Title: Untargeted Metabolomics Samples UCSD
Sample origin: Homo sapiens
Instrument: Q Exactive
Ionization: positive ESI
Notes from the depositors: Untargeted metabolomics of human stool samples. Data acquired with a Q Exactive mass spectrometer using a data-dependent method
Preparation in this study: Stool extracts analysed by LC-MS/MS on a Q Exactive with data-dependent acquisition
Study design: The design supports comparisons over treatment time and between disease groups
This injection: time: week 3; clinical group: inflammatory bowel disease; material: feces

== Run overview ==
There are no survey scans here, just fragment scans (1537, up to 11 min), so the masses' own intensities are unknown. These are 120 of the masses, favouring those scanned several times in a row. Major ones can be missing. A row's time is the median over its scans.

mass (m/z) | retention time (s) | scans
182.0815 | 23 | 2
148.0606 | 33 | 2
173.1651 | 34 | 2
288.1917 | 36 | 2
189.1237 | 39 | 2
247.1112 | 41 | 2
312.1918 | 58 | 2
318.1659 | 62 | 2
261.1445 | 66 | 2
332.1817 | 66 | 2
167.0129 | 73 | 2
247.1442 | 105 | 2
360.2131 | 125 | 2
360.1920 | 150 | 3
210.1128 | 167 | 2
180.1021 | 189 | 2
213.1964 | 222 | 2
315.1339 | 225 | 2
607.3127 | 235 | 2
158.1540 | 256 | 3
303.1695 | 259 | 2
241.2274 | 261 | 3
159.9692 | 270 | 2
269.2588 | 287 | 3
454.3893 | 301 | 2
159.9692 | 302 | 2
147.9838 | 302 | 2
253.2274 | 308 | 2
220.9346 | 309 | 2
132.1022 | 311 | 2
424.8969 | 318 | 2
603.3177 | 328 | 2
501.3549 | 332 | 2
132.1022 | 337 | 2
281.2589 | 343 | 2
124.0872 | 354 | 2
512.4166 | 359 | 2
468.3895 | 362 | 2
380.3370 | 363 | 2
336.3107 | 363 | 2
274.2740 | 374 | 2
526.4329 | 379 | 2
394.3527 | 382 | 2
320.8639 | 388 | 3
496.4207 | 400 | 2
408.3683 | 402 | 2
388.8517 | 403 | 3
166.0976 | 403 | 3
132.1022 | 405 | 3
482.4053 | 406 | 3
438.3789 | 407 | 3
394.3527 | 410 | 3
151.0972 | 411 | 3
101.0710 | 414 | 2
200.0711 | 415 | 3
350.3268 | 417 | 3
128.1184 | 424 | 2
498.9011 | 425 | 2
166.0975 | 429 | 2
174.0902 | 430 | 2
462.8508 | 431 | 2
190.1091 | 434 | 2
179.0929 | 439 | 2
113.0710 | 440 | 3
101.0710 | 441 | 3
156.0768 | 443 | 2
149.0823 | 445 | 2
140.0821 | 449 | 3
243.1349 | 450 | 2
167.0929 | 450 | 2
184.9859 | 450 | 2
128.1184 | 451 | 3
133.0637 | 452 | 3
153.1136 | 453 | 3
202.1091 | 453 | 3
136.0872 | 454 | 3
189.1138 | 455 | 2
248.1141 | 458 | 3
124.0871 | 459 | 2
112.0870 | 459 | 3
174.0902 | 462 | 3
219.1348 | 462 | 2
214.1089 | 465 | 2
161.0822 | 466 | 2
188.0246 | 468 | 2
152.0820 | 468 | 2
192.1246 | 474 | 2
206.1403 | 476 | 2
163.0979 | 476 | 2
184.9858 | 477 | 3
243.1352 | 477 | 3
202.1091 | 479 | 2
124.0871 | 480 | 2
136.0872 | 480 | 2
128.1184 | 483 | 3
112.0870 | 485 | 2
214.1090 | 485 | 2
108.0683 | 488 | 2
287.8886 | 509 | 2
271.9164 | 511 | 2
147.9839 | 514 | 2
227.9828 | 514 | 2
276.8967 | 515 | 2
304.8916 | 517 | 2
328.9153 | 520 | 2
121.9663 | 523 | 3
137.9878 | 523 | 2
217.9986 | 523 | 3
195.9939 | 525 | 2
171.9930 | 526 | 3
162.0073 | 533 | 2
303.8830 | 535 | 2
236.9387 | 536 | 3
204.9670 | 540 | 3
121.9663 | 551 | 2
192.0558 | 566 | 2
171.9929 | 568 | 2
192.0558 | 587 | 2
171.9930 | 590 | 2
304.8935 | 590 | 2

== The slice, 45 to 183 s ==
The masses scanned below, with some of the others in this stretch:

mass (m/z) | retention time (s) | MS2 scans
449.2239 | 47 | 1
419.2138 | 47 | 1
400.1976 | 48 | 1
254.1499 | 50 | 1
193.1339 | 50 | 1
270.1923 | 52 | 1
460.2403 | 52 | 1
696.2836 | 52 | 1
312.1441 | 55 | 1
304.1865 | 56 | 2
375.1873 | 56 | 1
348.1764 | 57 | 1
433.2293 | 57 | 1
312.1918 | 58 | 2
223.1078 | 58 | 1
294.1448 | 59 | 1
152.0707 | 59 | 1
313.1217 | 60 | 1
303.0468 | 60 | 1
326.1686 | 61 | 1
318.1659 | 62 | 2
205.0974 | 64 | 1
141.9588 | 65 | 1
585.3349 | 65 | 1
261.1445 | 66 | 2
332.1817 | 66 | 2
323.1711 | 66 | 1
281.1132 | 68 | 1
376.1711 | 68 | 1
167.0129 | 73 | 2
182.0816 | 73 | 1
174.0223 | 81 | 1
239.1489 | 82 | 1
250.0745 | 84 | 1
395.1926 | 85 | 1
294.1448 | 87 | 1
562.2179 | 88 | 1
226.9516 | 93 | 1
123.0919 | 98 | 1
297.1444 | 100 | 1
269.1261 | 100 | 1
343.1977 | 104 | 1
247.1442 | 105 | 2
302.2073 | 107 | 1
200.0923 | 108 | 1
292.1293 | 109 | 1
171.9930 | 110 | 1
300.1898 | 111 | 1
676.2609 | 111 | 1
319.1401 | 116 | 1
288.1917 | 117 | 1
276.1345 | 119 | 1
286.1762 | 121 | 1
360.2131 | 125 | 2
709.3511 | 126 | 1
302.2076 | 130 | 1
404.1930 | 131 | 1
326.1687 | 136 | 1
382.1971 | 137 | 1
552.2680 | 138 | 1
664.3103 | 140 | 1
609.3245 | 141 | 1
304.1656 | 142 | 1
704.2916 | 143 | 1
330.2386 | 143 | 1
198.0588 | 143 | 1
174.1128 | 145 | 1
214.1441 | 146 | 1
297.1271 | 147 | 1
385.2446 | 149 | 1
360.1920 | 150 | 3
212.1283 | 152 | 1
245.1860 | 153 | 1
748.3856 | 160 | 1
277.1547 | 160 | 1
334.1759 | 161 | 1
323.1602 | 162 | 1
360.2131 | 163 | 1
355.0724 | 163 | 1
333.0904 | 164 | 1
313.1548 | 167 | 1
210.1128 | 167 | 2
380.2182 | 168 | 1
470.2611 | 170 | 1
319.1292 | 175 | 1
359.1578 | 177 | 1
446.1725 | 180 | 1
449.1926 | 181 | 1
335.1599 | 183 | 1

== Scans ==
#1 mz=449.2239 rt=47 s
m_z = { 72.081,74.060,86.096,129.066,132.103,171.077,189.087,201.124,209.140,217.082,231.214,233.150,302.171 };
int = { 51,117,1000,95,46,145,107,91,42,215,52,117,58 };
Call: C18H33N4O9+; most likely C18H32N4O9 as [M+H]+. No structure assigned. Likely class: Polypeptides.
Peaks:
  m/z 302.171 C13H24N3O5+
  m/z 233.150 C10H21N2O4+
  m/z 217.082 C8H13N2O5+
  m/z 201.124 C9H17N2O3+
  m/z 189.087 C7H13N2O4+
  m/z 171.077 C7H11N2O3+
  m/z 132.103 C6H14NO2+
  m/z 129.066 C5H9N2O2+
  m/z 86.096 C5H12N+
  m/z 74.060 C3H8NO+
  m/z 72.081 C4H10N+

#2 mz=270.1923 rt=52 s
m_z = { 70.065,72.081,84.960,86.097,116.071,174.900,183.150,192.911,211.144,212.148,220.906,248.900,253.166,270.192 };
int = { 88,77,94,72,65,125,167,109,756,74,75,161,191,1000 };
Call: C12H24N5O2+; most likely C12H23N5O2 as [M+H]+. No structure assigned. Likely class: Carboxylic acids and derivatives.
Candidates for C12H23N5O2 [M+H]+, with the chance of each:
  0.36 cyclo(L-Leu-Arg), CC(C)CC1NC(=O)C(CCCNC(=N)N)NC1=O
  0.08 CCC(C)C1NC(=O)C(CCCNC(=N)N)NC1=O (in silico)
  0.56 something else
Peaks:
  m/z 270.192 C12H24N5O2+ precursor
  m/z 253.166 C12H21N4O2+ (loss of NH3)
  m/z 211.144 C11H19N2O2+ (loss of CH5N3)
  m/z 183.150 C10H19N2O+ (loss of C2H5N3O)
  m/z 116.071 C5H10NO2+
  m/z 86.097 C5H12N+
  m/z 72.081 C4H10N+
  m/z 70.065 C4H8N+

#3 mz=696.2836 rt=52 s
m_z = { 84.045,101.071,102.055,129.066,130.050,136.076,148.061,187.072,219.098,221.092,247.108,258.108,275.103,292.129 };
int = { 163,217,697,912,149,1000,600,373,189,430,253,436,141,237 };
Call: C29H42N7O13+; most likely C29H41N7O13 as [M+H]+. No structure assigned.
Peaks:
  m/z 292.129 C14H18N3O4+
  m/z 275.103 C14H15N2O4+
  m/z 258.108 C10H16N3O5+
  m/z 247.108 C13H15N2O3+
  m/z 221.092 C11H13N2O3+
  m/z 219.098 C8H15N2O5+
  m/z 187.072 C7H11N2O4+
  m/z 148.061 C5H10NO4+
  m/z 136.076 C8H10NO+
  m/z 130.050 C5H8NO3+
  m/z 129.066 C5H9N2O2+
  m/z 102.055 C4H8NO2+
  m/z 101.071 C4H9N2O+
  m/z 84.045 C4H6NO+

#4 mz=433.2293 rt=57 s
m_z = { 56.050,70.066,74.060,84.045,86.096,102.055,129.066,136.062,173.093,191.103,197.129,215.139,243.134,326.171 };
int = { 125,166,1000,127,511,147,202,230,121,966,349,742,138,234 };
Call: C18H33N4O8+; most likely C18H32N4O8 as [M+H]+. No structure assigned.
Peaks:
  m/z 326.171 C15H24N3O5+
  m/z 243.134 C11H19N2O4+
  m/z 215.139 C10H19N2O3+
  m/z 197.129 C10H17N2O2+
  m/z 191.103 C7H15N2O4+
  m/z 173.093 C7H13N2O3+
  m/z 129.066 C5H9N2O2+
  m/z 102.055 C4H8NO2+
  m/z 86.096 C5H12N+
  m/z 84.045 C4H6NO+
  m/z 74.060 C3H8NO+
  m/z 70.066 C4H8N+
  m/z 56.050 C3H6N+

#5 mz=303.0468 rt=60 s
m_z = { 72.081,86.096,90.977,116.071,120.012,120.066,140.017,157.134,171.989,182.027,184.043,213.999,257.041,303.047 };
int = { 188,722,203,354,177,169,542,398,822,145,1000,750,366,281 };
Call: C11H15N2O4S2+; most likely C11H14N2O4S2 as [M+H]+. No structure assigned. Likely class: Carboxylic acids and derivatives.
Candidates for C11H14N2O4S2 [M+H]+, with the chance of each:
  0.19 CC(=O)Nc1ccc(O)c(SSCC(N)C(=O)O)c1 (in silico)
  0.03 CC(=O)Nc1ccc(O)cc1SSCC(N)C(=O)O (in silico)
  0.78 something else
Peaks:
  m/z 303.047 C11H15N2O4S2+ precursor
  m/z 257.041 C10H13N2O2S2+ (loss of CH2O2)
  m/z 213.999 C8H8NO2S2+ (loss of C3H7NO2)
  m/z 184.043 C8H10NO2S+
  m/z 182.027 C8H8NO2S+
  m/z 171.989 C6H6NOS2+
  m/z 140.017 C6H6NOS+
  m/z 120.066 C4H10NO3+
  m/z 120.012 C3H6NO2S+
  m/z 116.071 C5H10NO2+
  m/z 86.096 C5H12N+
  m/z 72.081 C4H10N+

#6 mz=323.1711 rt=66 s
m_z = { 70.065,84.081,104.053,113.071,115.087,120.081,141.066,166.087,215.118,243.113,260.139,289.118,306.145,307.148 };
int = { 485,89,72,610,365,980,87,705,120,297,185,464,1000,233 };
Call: C15H23N4O4+; most likely C15H22N4O4 as [M+H]+. No structure assigned.
Candidates for C15H22N4O4 [M+H]+, with the chance of each:
  0.21 NC(=O)NCCCC(N)C(=O)NC(Cc1ccccc1)C(=O)O (in silico)
  0.79 something else
Peaks:
  m/z 306.145 C15H20N3O4+ (loss of NH3)
  m/z 260.139 C14H18N3O2+ (loss of CH5NO2)
  m/z 243.113 C14H15N2O2+
  m/z 215.118 C13H15N2O+
  m/z 166.087 C9H12NO2+
  m/z 141.066 C6H9N2O2+
  m/z 120.081 C8H10N+
  m/z 115.087 C5H11N2O+
  m/z 113.071 C5H9N2O+
  m/z 84.081 C5H10N+
  m/z 70.065 C4H8N+

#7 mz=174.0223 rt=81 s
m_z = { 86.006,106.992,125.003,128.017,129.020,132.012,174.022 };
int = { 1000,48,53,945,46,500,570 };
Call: C6H8NO3S+; most likely C6H7NO3S as [M+H]+. No structure assigned.
Candidates for C6H7NO3S [M+H]+, with the chance of each:
  0.21 CC(=O)C1=NC(C(=O)O)CS1 (in silico)
  0.07 7-oxo-4-thia-1-azabicyclo[3.2.0]heptane-2-carboxylic acid, O=C(O)C1CSC2CC(=O)N21
  0.72 something else
Peaks:
  m/z 174.022 C6H8NO3S+ precursor
  m/z 132.012 C4H6NO2S+ (loss of C2H2O)
  m/z 128.017 C5H6NOS+ (loss of CH2O2)
  m/z 86.006 C3H4NS+ (loss of C3H4O3)

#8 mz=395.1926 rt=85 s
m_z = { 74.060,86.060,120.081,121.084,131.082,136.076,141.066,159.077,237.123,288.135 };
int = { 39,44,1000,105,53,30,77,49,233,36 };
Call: C18H27N4O6+; most likely C18H26N4O6 as [M+H]+. No structure assigned. Likely class: Polypeptides.
Candidates for C18H26N4O6 [M+H]+, with the chance of each:
  0.20 CC(NC(=O)C(Cc1ccccc1)NC(=O)C(NC(=O)CN)C(C)O)C(=O)O (in silico)
  0.80 something else
Peaks:
  m/z 237.123 C12H17N2O3+
  m/z 159.077 C6H11N2O3+
  m/z 141.066 C6H9N2O2+
  m/z 131.082 C5H11N2O2+
  m/z 120.081 C8H10N+
  m/z 86.060 C4H8NO+

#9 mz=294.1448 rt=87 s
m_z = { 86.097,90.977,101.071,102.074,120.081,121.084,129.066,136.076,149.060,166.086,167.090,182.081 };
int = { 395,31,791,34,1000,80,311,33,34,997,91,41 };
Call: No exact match. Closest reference: Ala-phe, CC(N)C(=O)NC(Cc1ccccc1)C(=O)O ([M+H]+ 237.1234), shifted by +57.0215 (+C2H3NO). Ion C14H20N3O4+, neutral C14H19N3O4. Treat the relationship as a lead only.
Peaks:
  m/z 166.086 C9H12NO2+
  m/z 149.060 C9H9O2+
  m/z 136.076 C8H10NO+
  m/z 120.081 C8H10N+
  m/z 101.071 C4H9N2O+

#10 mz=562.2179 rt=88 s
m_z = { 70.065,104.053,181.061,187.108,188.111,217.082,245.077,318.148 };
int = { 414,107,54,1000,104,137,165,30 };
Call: C22H36N5O10S+; most likely C22H35N5O10S as [M+H]+. No structure assigned.
Candidates for C22H35N5O10S [M+H]+, with the chance of each:
  0.16 CSCCC(NC(=O)C(CCC(=O)O)NC(=O)C(N)CC(=O)O)C(=O)N1CCCC1C(=O)NC(C)C(=O)O (in silico)
  0.84 something else
Peaks:
  m/z 245.077 C9H13N2O6+
  m/z 217.082 C8H13N2O5+
  m/z 187.108 C8H15N2O3+
  m/z 181.061 C8H9N2O3+
  m/z 104.053 C4H10NS+
  m/z 70.065 C4H8N+

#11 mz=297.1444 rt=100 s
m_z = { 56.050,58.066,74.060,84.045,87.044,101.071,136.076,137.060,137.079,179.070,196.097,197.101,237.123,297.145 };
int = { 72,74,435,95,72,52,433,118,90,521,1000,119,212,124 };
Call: C14H21N2O5+; most likely C14H20N2O5 as [M+H]+. No structure assigned.
Candidates for C14H20N2O5 [M+H]+, with the chance of each:
  0.22 COC(=O)C(Cc1ccc(O)cc1)NC(=O)C(N)C(C)O (in silico)
  0.78 something else
Peaks:
  m/z 297.145 C14H21N2O5+ precursor
  m/z 237.123 C12H17N2O3+ (loss of C2H4O2)
  m/z 196.097 C10H14NO3+
  m/z 179.070 C10H11O3+
  m/z 137.060 C8H9O2+
  m/z 136.076 C8H10NO+
  m/z 101.071 C4H9N2O+
  m/z 87.044 C4H7O2+
  m/z 84.045 C4H6NO+
  m/z 74.060 C3H8NO+
  m/z 58.066 C3H8N+
  m/z 56.050 C3H6N+

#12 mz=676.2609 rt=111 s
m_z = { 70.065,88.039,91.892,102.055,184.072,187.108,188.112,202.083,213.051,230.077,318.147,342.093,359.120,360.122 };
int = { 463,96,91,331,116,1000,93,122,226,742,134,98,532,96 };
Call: Small ions: 102.055 C4H8NO2+, 88.039 C3H6NO2+, 70.065 C4H8N+. Possible markers: 70.065 (proline immonium).

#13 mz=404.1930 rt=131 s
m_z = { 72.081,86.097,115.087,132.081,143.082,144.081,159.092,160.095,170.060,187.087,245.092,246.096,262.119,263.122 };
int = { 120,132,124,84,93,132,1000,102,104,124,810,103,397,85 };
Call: C19H26N5O5+; most likely C19H25N5O5 as [M+H]+. No structure assigned.
Candidates for C19H25N5O5 [M+H]+, with the chance of each:
  0.22 CC(N)C(=O)NC(C)C(=O)NC(Cc1c[nH]c2ccccc12)C(=O)NCC(=O)O (in silico)
  0.78 something else
Peaks:
  m/z 262.119 C13H16N3O3+
  m/z 245.092 C13H13N2O3+
  m/z 187.087 C11H11N2O+
  m/z 170.060 C11H8NO+
  m/z 159.092 C10H11N2+
  m/z 144.081 C10H10N+
  m/z 143.082 C6H11N2O2+
  m/z 132.081 C9H10N+
  m/z 115.087 C5H11N2O+
  m/z 86.097 C5H12N+
  m/z 72.081 C4H10N+

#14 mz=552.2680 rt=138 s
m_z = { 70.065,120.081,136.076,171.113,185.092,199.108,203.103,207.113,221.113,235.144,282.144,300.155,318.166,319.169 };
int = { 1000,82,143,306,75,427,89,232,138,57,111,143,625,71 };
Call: C25H38N5O9+; most likely C25H37N5O9 as [M+H]+. No structure assigned.
Candidates for C25H37N5O9 [M+H]+, with the chance of each:
  0.20 CC(O)C(NC(=O)C(NC(=O)C1CCCN1C(=O)C(Cc1ccccc1)NC(=O)C(N)CO)C(C)O)C(=O)O (in silico)
  0.80 something else
Peaks:
  m/z 318.166 C13H24N3O6+
  m/z 300.155 C13H22N3O5+
  m/z 282.144 C13H20N3O4+
  m/z 235.144 C13H19N2O2+
  m/z 221.113 C8H17N2O5+
  m/z 207.113 C11H15N2O2+
  m/z 203.103 C8H15N2O4+
  m/z 199.108 C9H15N2O3+
  m/z 185.092 C8H13N2O3+
  m/z 171.113 C8H15N2O2+
  m/z 136.076 C8H10NO+
  m/z 120.081 C8H10N+
  m/z 70.065 C4H8N+

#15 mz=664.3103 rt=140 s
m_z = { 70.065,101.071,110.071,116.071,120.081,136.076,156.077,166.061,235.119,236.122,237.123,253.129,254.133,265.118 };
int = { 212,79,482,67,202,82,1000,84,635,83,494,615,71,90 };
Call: C33H42N7O8+; most likely C33H41N7O8 as [M+H]+. No structure assigned. Likely class: Polypeptides.
Candidates for C33H41N7O8 [M+H]+, with the chance of each:
  0.21 CC(O)C(N)C(=O)NC(Cc1ccc(O)cc1)C(=O)NC(Cc1ccccc1)C(=O)N1CCCC1C(=O)NC(Cc1cnc[nH]1)C(=O)O (in silico)
  0.79 something else
Peaks:
  m/z 265.118 C13H17N2O4+
  m/z 237.123 C12H17N2O3+
  m/z 235.119 C11H15N4O2+
  m/z 166.061 C7H8N3O2+
  m/z 156.077 C6H10N3O2+
  m/z 136.076 C8H10NO+
  m/z 120.081 C8H10N+
  m/z 116.071 C5H10NO2+
  m/z 110.071 C5H8N3+
  m/z 101.071 C4H9N2O+
  m/z 70.065 C4H8N+

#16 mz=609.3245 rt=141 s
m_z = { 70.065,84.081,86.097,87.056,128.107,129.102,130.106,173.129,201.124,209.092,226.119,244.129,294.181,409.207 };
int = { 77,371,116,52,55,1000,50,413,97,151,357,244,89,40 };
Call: C28H45N6O9+; most likely C28H44N6O9 as [M+H]+. No structure assigned.
Peaks:
  m/z 294.181 C15H24N3O3+
  m/z 244.129 C10H18N3O4+
  m/z 226.119 C10H16N3O3+
  m/z 209.092 C10H13N2O3+
  m/z 201.124 C9H17N2O3+
  m/z 173.129 C8H17N2O2+
  m/z 129.102 C6H13N2O+
  m/z 128.107 C7H14NO+
  m/z 87.056 C3H7N2O+
  m/z 86.097 C5H12N+
  m/z 84.081 C5H10N+
  m/z 70.065 C4H8N+

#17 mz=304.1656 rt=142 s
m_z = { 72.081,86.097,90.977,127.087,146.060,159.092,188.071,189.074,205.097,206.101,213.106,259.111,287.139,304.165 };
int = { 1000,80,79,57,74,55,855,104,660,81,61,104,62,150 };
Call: Putatively Val-trp (C16H21N3O3, [M+H]+): CC(C)C(N)C(=O)NC(Cc1c[nH]c2ccccc12)C(=O)O.
Peaks:
  m/z 304.165 C16H22N3O3+ precursor
  m/z 287.139 C16H19N2O3+ (loss of NH3)
  m/z 205.097 C11H13N2O2+ (*NC(Cc1c[nH]c2ccccc12)C(=O)O)
  m/z 188.071 C11H10NO2+ (*C(Cc1c[nH]c2ccccc12)C(=O)O)
  m/z 159.092 C10H11N2+ tryptophan immonium
  m/z 146.060 C9H8NO+
  m/z 127.087 C6H11N2O+
  m/z 86.097 C5H12N+
  m/z 72.081 C4H10N+ valine immonium

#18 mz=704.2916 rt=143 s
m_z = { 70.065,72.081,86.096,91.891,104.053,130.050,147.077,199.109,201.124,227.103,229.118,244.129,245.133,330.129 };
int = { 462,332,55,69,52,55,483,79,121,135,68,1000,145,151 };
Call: C28H46N7O12S+; most likely C28H45N7O12S as [M+H]+. No structure assigned.
Peaks:
  m/z 330.129 C13H20N3O7+
  m/z 244.129 C10H18N3O4+
  m/z 229.118 C10H17N2O4+
  m/z 227.103 C10H15N2O4+
  m/z 201.124 C9H17N2O3+
  m/z 199.109 C9H15N2O3+
  m/z 147.077 C5H11N2O3+
  m/z 130.050 C5H8NO3+
  m/z 104.053 C4H10NS+
  m/z 86.096 C5H12N+
  m/z 72.081 C4H10N+
  m/z 70.065 C4H8N+

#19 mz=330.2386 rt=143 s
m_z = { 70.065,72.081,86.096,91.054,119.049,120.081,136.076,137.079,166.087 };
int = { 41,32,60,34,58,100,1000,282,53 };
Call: C16H32N3O4+; most likely C16H31N3O4 as [M+H]+. No structure assigned.
Peaks:
  m/z 166.087 C9H12NO2+
  m/z 136.076 C8H10NO+
  m/z 120.081 C8H10N+
  m/z 119.049 C8H7O+
  m/z 86.096 C5H12N+
  m/z 70.065 C4H8N+

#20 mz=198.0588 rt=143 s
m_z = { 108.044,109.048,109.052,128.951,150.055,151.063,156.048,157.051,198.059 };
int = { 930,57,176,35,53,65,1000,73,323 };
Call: The ion is C9H12NO2S+.
Peaks:
  m/z 198.059 C9H12NO2S+ precursor
  m/z 156.048 C7H10NOS+ (loss of C2H2O)
  m/z 150.055 C8H8NO2+ (loss of CH4S)
  m/z 109.052 C6H7NO+•
  m/z 108.044 C6H6NO+ (loss of C3H6OS)

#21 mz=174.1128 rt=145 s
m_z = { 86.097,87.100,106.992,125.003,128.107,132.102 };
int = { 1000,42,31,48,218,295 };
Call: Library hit: N-acetyl-l-leucine; C8H15NO3; [M+H]+; CC(=O)NC(CC(C)C)C(=O)O. The isomer N-Acetyl-D-allo-isoleucine (CCC(C)C(NC(C)=O)C(=O)O) fits about as well.
Peaks:
  m/z 132.102 C6H14NO2+ (loss of C2H2O)
  m/z 128.107 C7H14NO+ (loss of CH2O2)
  m/z 86.097 C5H12N+ (loss of C3H4O3)

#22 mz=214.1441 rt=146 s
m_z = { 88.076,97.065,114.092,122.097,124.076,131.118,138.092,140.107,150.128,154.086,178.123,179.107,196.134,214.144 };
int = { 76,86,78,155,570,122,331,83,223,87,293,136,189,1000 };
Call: The ion is C11H20NO3+.
Peaks:
  m/z 214.144 C11H20NO3+ precursor
  m/z 196.134 C11H18NO2+ (loss of H2O)
  m/z 179.107 C11H15O2+ (loss of H2O + NH3)
  m/z 178.123 C11H16NO+ (loss of 2 H2O)
  m/z 154.086 C8H12NO2+ (loss of C3H8O)
  m/z 150.128 C10H16N+ (loss of CH2O2 + H2O)
  m/z 140.107 C8H14NO+ (loss of C3H6O2)
  m/z 138.092 C8H12NO+ (loss of C3H8O2)
  m/z 124.076 C7H10NO+ (loss of C4H10O2)
  m/z 122.097 C8H12N+ (loss of C3H8O3)
  m/z 114.092 C6H12NO+
  m/z 97.065 C6H9O+
  m/z 88.076 C4H10NO+

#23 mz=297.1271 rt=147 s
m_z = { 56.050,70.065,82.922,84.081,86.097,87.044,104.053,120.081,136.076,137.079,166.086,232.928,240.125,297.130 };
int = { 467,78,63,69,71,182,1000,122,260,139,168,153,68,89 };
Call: Tentative: H-Met-Phe-OH (C14H20N2O3S, [M+H]+), CSCCC(N)C(=O)NC(Cc1ccccc1)C(=O)O, or a close isomer.
Peaks:
  m/z 297.130 C14H21N2O3S+ precursor
  m/z 166.086 C9H12NO2+
  m/z 120.081 C8H10N+
  m/z 104.053 C4H10NS+
  m/z 86.097 C5H12N+
  m/z 84.081 C5H10N+
  m/z 70.065 C4H8N+
  m/z 56.050 C3H6N+

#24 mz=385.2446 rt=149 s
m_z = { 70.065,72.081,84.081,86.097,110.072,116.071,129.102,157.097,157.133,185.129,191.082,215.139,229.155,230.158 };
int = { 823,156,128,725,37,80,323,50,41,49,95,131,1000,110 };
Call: C18H33N4O5+; most likely C18H32N4O5 as [M+H]+. No structure assigned.
Candidates for C18H32N4O5 [M+H]+, with the chance of each:
  0.07 CCC(C)C(NC(=O)C(NC(=O)CN)C(C)C)C(=O)N1CCCC1C(=O)O (in silico)
  0.04 CC(C)CC(NC(=O)C(NC(=O)CN)C(C)C)C(=O)N1CCCC1C(=O)O (in silico)
  0.89 something else
Peaks:
  m/z 229.155 C11H21N2O3+
  m/z 215.139 C10H19N2O3+
  m/z 191.082 C10H11N2O2+
  m/z 185.129 C9H17N2O2+
  m/z 157.133 C8H17N2O+
  m/z 157.097 C7H13N2O2+
  m/z 129.102 C6H13N2O+
  m/z 116.071 C5H10NO2+
  m/z 86.097 C5H12N+
  m/z 84.081 C5H10N+
  m/z 72.081 C4H10N+
  m/z 70.065 C4H8N+

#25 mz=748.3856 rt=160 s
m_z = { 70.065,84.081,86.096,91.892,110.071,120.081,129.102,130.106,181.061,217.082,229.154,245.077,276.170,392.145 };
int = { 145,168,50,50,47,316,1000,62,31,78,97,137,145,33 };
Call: The ion is C35H54N7O11+.
Peaks:
  m/z 276.170 C15H22N3O2+
  m/z 245.077 C9H13N2O6+
  m/z 229.154 C11H21N2O3+
  m/z 217.082 C8H13N2O5+
  m/z 129.102 C6H13N2O+
  m/z 120.081 C8H10N+
  m/z 110.071 C5H8N3+
  m/z 86.096 C5H12N+
  m/z 84.081 C5H10N+
  m/z 70.065 C4H8N+

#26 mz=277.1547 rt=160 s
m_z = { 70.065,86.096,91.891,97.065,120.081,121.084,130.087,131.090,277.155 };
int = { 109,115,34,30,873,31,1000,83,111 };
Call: C15H21N2O3+; most likely C15H20N2O3 as [M+H]+. No structure assigned.
Candidates for C15H20N2O3 [M+H]+, with the chance of each:
  0.14 COC(=O)C1CCCN1C(=O)C(N)Cc1ccccc1 (in silico)
  0.86 something else
Peaks:
  m/z 277.155 C15H21N2O3+ precursor
  m/z 130.087 C6H12NO2+
  m/z 120.081 C8H10N+
  m/z 86.096 C5H12N+
  m/z 70.065 C4H8N+

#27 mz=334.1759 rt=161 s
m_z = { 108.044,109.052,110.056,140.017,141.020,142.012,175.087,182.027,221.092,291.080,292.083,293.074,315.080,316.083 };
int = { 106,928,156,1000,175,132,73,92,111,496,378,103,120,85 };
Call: The ion is C17H24N3O4+. This scan alone may not settle the call. Some main peaks are unassigned, so the spectrum may be mixed.

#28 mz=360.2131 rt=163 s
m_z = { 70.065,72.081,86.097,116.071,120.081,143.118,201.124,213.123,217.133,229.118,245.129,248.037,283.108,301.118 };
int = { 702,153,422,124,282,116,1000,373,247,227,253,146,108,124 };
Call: C16H30N3O6+; most likely C16H29N3O6 as [M+H]+. No structure assigned.
Candidates for C16H29N3O6 [M+H]+, with the chance of each:
  0.07 Ile-Asp-Ile, CCC(C)C(N)C(=O)NC(CC(=O)O)C(=O)NC(C(=O)O)C(C)CC
  0.05 Asp-Ile-Ile, CCC(C)C(NC(=O)C(NC(=O)C(N)CC(=O)O)C(C)CC)C(=O)O
  0.88 something else
Peaks:
  m/z 245.129 C14H17N2O2+
  m/z 229.118 C10H17N2O4+
  m/z 217.133 C13H17N2O+
  m/z 213.123 C10H17N2O3+
  m/z 201.124 C9H17N2O3+
  m/z 143.118 C7H15N2O+
  m/z 120.081 C8H10N+
  m/z 116.071 C5H10NO2+
  m/z 86.097 C5H12N+
  m/z 72.081 C4H10N+
  m/z 70.065 C4H8N+

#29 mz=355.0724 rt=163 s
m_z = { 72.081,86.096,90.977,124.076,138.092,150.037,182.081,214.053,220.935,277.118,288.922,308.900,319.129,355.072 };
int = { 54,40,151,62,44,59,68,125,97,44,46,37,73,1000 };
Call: The ion is C16H16N2NaO4S+. Another ion of the same compound would help confirm this.

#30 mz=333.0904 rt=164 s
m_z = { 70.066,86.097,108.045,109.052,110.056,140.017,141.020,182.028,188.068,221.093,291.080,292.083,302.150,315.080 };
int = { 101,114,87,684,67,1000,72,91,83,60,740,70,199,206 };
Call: C16H17N2O4S+; most likely C16H16N2O4S as [M+H]+. No structure assigned.
Peaks:
  m/z 315.080 C16H15N2O3S+ (loss of H2O)
  m/z 291.080 C14H15N2O3S+ (loss of C2H2O)
  m/z 221.093 C11H13N2O3+
  m/z 182.028 C8H8NO2S+
  m/z 140.017 C6H6NOS+
  m/z 109.052 C6H7NO+•
  m/z 108.045 C6H6NO+
  m/z 70.066 C4H8N+

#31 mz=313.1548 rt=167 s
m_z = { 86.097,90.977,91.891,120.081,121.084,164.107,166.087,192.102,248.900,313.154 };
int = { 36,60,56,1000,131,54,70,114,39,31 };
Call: Phe-Phe, NC(Cc1ccccc1)C(=O)NC(Cc1ccccc1)C(=O)O or a close isomer (C18H20N2O3, [M+H]+).
Peaks:
  m/z 313.154 C18H21N2O3+ precursor
  m/z 192.102 C11H14NO2+
  m/z 166.087 C9H12NO2+
  m/z 164.107 C10H14NO+
  m/z 120.081 C8H10N+

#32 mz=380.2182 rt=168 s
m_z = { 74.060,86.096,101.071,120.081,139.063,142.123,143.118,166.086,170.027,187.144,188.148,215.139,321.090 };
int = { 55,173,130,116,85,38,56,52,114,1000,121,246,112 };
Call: C19H30N3O5+; most likely C19H29N3O5 as [M+H]+. No structure assigned.
Candidates for C19H29N3O5 [M+H]+, with the chance of each:
  0.44 Thr-Ile-Phe, CCC(C)C(NC(=O)C(N)C(C)O)C(=O)NC(Cc1ccccc1)C(=O)O
  0.07 Thr-Leu-Phe, CC(C)CC(NC(=O)C(N)C(C)O)C(=O)NC(Cc1ccccc1)C(=O)O
  0.49 something else
Peaks:
  m/z 215.139 C10H19N2O3+
  m/z 187.144 C9H19N2O2+
  m/z 166.086 C9H12NO2+
  m/z 143.118 C7H15N2O+
  m/z 120.081 C8H10N+
  m/z 101.071 C4H9N2O+
  m/z 86.096 C5H12N+
  m/z 74.060 C3H8NO+

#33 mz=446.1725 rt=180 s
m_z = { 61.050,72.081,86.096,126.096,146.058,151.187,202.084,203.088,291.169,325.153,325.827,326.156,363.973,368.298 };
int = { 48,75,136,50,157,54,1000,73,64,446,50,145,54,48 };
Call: Small ions: 86.096 C5H12N+, 72.081 C4H10N+.

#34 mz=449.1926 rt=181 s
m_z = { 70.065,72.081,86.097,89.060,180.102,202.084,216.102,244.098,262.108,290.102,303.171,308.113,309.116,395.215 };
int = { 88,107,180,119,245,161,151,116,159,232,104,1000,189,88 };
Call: Candidate ion formulas, none certain: C22H29N2O8+ 0.24. Small ions: 89.060 C4H9O2+, 86.097 C5H12N+, 72.081 C4H10N+, 70.065 C4H8N+. Possible markers: 86.097 (leucine or isoleucine immonium).

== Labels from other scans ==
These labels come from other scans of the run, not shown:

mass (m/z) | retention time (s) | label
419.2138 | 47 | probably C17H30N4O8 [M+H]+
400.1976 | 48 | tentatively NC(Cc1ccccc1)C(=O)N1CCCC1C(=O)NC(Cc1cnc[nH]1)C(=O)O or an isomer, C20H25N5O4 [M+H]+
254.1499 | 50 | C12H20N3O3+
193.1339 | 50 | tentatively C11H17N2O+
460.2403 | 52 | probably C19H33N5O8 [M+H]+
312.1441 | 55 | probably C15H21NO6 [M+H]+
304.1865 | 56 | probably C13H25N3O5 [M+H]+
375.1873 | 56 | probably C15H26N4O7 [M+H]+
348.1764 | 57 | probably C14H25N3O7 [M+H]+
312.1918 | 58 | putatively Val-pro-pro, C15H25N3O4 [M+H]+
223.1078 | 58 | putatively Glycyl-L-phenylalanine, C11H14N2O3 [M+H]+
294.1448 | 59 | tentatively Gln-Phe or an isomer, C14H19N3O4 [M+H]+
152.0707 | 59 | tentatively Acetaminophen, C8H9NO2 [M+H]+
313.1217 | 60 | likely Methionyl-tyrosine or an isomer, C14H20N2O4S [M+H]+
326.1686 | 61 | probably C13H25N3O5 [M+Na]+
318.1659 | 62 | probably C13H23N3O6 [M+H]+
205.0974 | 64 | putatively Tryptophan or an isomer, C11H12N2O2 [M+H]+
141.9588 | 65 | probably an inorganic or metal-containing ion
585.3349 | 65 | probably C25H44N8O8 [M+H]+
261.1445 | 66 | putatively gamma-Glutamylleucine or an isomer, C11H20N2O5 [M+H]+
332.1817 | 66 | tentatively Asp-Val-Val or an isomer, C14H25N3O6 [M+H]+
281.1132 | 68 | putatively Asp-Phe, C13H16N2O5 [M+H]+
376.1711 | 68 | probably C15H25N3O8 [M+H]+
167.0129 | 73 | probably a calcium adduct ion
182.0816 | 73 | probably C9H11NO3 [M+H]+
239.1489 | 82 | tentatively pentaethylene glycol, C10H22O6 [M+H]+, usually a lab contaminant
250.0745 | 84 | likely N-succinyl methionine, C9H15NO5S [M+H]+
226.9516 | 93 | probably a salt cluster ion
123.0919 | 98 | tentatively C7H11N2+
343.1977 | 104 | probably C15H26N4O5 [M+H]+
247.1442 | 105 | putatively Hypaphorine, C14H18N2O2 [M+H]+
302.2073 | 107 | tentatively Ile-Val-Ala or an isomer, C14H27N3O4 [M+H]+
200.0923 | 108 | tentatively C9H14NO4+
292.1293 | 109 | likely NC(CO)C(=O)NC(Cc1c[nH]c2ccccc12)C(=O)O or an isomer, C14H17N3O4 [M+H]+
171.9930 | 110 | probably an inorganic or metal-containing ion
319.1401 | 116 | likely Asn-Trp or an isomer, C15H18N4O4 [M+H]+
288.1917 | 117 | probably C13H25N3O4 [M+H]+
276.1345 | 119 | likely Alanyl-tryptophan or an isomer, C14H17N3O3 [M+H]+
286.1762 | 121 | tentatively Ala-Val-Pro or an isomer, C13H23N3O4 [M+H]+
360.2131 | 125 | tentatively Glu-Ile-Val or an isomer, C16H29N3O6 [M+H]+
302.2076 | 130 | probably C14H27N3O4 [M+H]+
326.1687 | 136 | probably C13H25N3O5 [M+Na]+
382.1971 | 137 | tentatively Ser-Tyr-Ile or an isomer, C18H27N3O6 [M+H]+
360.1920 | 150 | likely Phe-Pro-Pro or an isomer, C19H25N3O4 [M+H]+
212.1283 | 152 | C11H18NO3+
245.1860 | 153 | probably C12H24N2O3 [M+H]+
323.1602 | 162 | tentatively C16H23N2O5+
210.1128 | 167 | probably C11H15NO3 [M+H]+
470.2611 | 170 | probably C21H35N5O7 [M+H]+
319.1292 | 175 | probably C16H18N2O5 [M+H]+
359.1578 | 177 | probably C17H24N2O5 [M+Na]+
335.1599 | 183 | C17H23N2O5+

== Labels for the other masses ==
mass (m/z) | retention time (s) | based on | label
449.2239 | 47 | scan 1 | probably C18H32N4O9 [M+H]+
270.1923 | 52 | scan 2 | probably C12H23N5O2 [M+H]+
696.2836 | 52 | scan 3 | probably C29H41N7O13 [M+H]+
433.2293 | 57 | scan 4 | probably C18H32N4O8 [M+H]+
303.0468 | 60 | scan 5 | probably C11H14N2O4S2 [M+H]+
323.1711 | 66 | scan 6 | probably C15H22N4O4 [M+H]+
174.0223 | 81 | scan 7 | probably C6H7NO3S [M+H]+
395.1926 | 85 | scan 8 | probably C18H26N4O6 [M+H]+
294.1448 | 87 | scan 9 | probably C14H19N3O4 [M+H]+
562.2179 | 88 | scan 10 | probably C22H35N5O10S [M+H]+
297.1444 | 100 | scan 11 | probably C14H20N2O5 [M+H]+
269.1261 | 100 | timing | probably [M+Na]+ of the molecule that gives 247.1442 (putatively Hypaphorine)
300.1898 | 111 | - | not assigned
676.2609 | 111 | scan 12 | not assigned
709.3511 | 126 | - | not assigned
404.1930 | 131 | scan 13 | probably C19H25N5O5 [M+H]+
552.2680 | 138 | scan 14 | probably C25H37N5O9 [M+H]+
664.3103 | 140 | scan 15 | probably C33H41N7O8 [M+H]+
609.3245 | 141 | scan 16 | probably C28H44N6O9 [M+H]+
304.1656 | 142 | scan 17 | putatively Val-trp, C16H21N3O3 [M+H]+
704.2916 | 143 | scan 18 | probably C28H45N7O12S [M+H]+
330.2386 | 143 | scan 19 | probably C16H31N3O4 [M+H]+
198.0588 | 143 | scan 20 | C9H12NO2S+
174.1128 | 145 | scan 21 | putatively N-acetyl-l-leucine or an isomer, C8H15NO3 [M+H]+
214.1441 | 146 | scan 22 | C11H20NO3+
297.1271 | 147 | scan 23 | tentatively H-Met-Phe-OH or an isomer, C14H20N2O3S [M+H]+
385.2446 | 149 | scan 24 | probably C18H32N4O5 [M+H]+
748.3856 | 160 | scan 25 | C35H54N7O11+
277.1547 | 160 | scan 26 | probably C15H20N2O3 [M+H]+
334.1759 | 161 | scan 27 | probably C17H24N3O4+ (the spectrum may be mixed)
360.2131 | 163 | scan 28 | probably C16H29N3O6 [M+H]+
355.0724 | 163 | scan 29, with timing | probably [M+Na]+ of the molecule that gives 333.0904 (C16H16N2O4S)
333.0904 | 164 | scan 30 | probably C16H16N2O4S [M+H]+
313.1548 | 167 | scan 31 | Phe-Phe or an isomer, C18H20N2O3 [M+H]+
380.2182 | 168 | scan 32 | probably C19H29N3O5 [M+H]+
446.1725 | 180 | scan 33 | not assigned
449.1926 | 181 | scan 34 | not assigned

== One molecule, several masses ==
- At 105 s, 2 masses probably come from one molecule, putatively Hypaphorine (C14H18N2O2): 247.1442 [M+H]+ and 269.1261 [M+Na]+.
- At 164 s, 2 masses probably come from one molecule, C16H16N2O4S: 333.0904 [M+H]+ and 355.0724 [M+Na]+.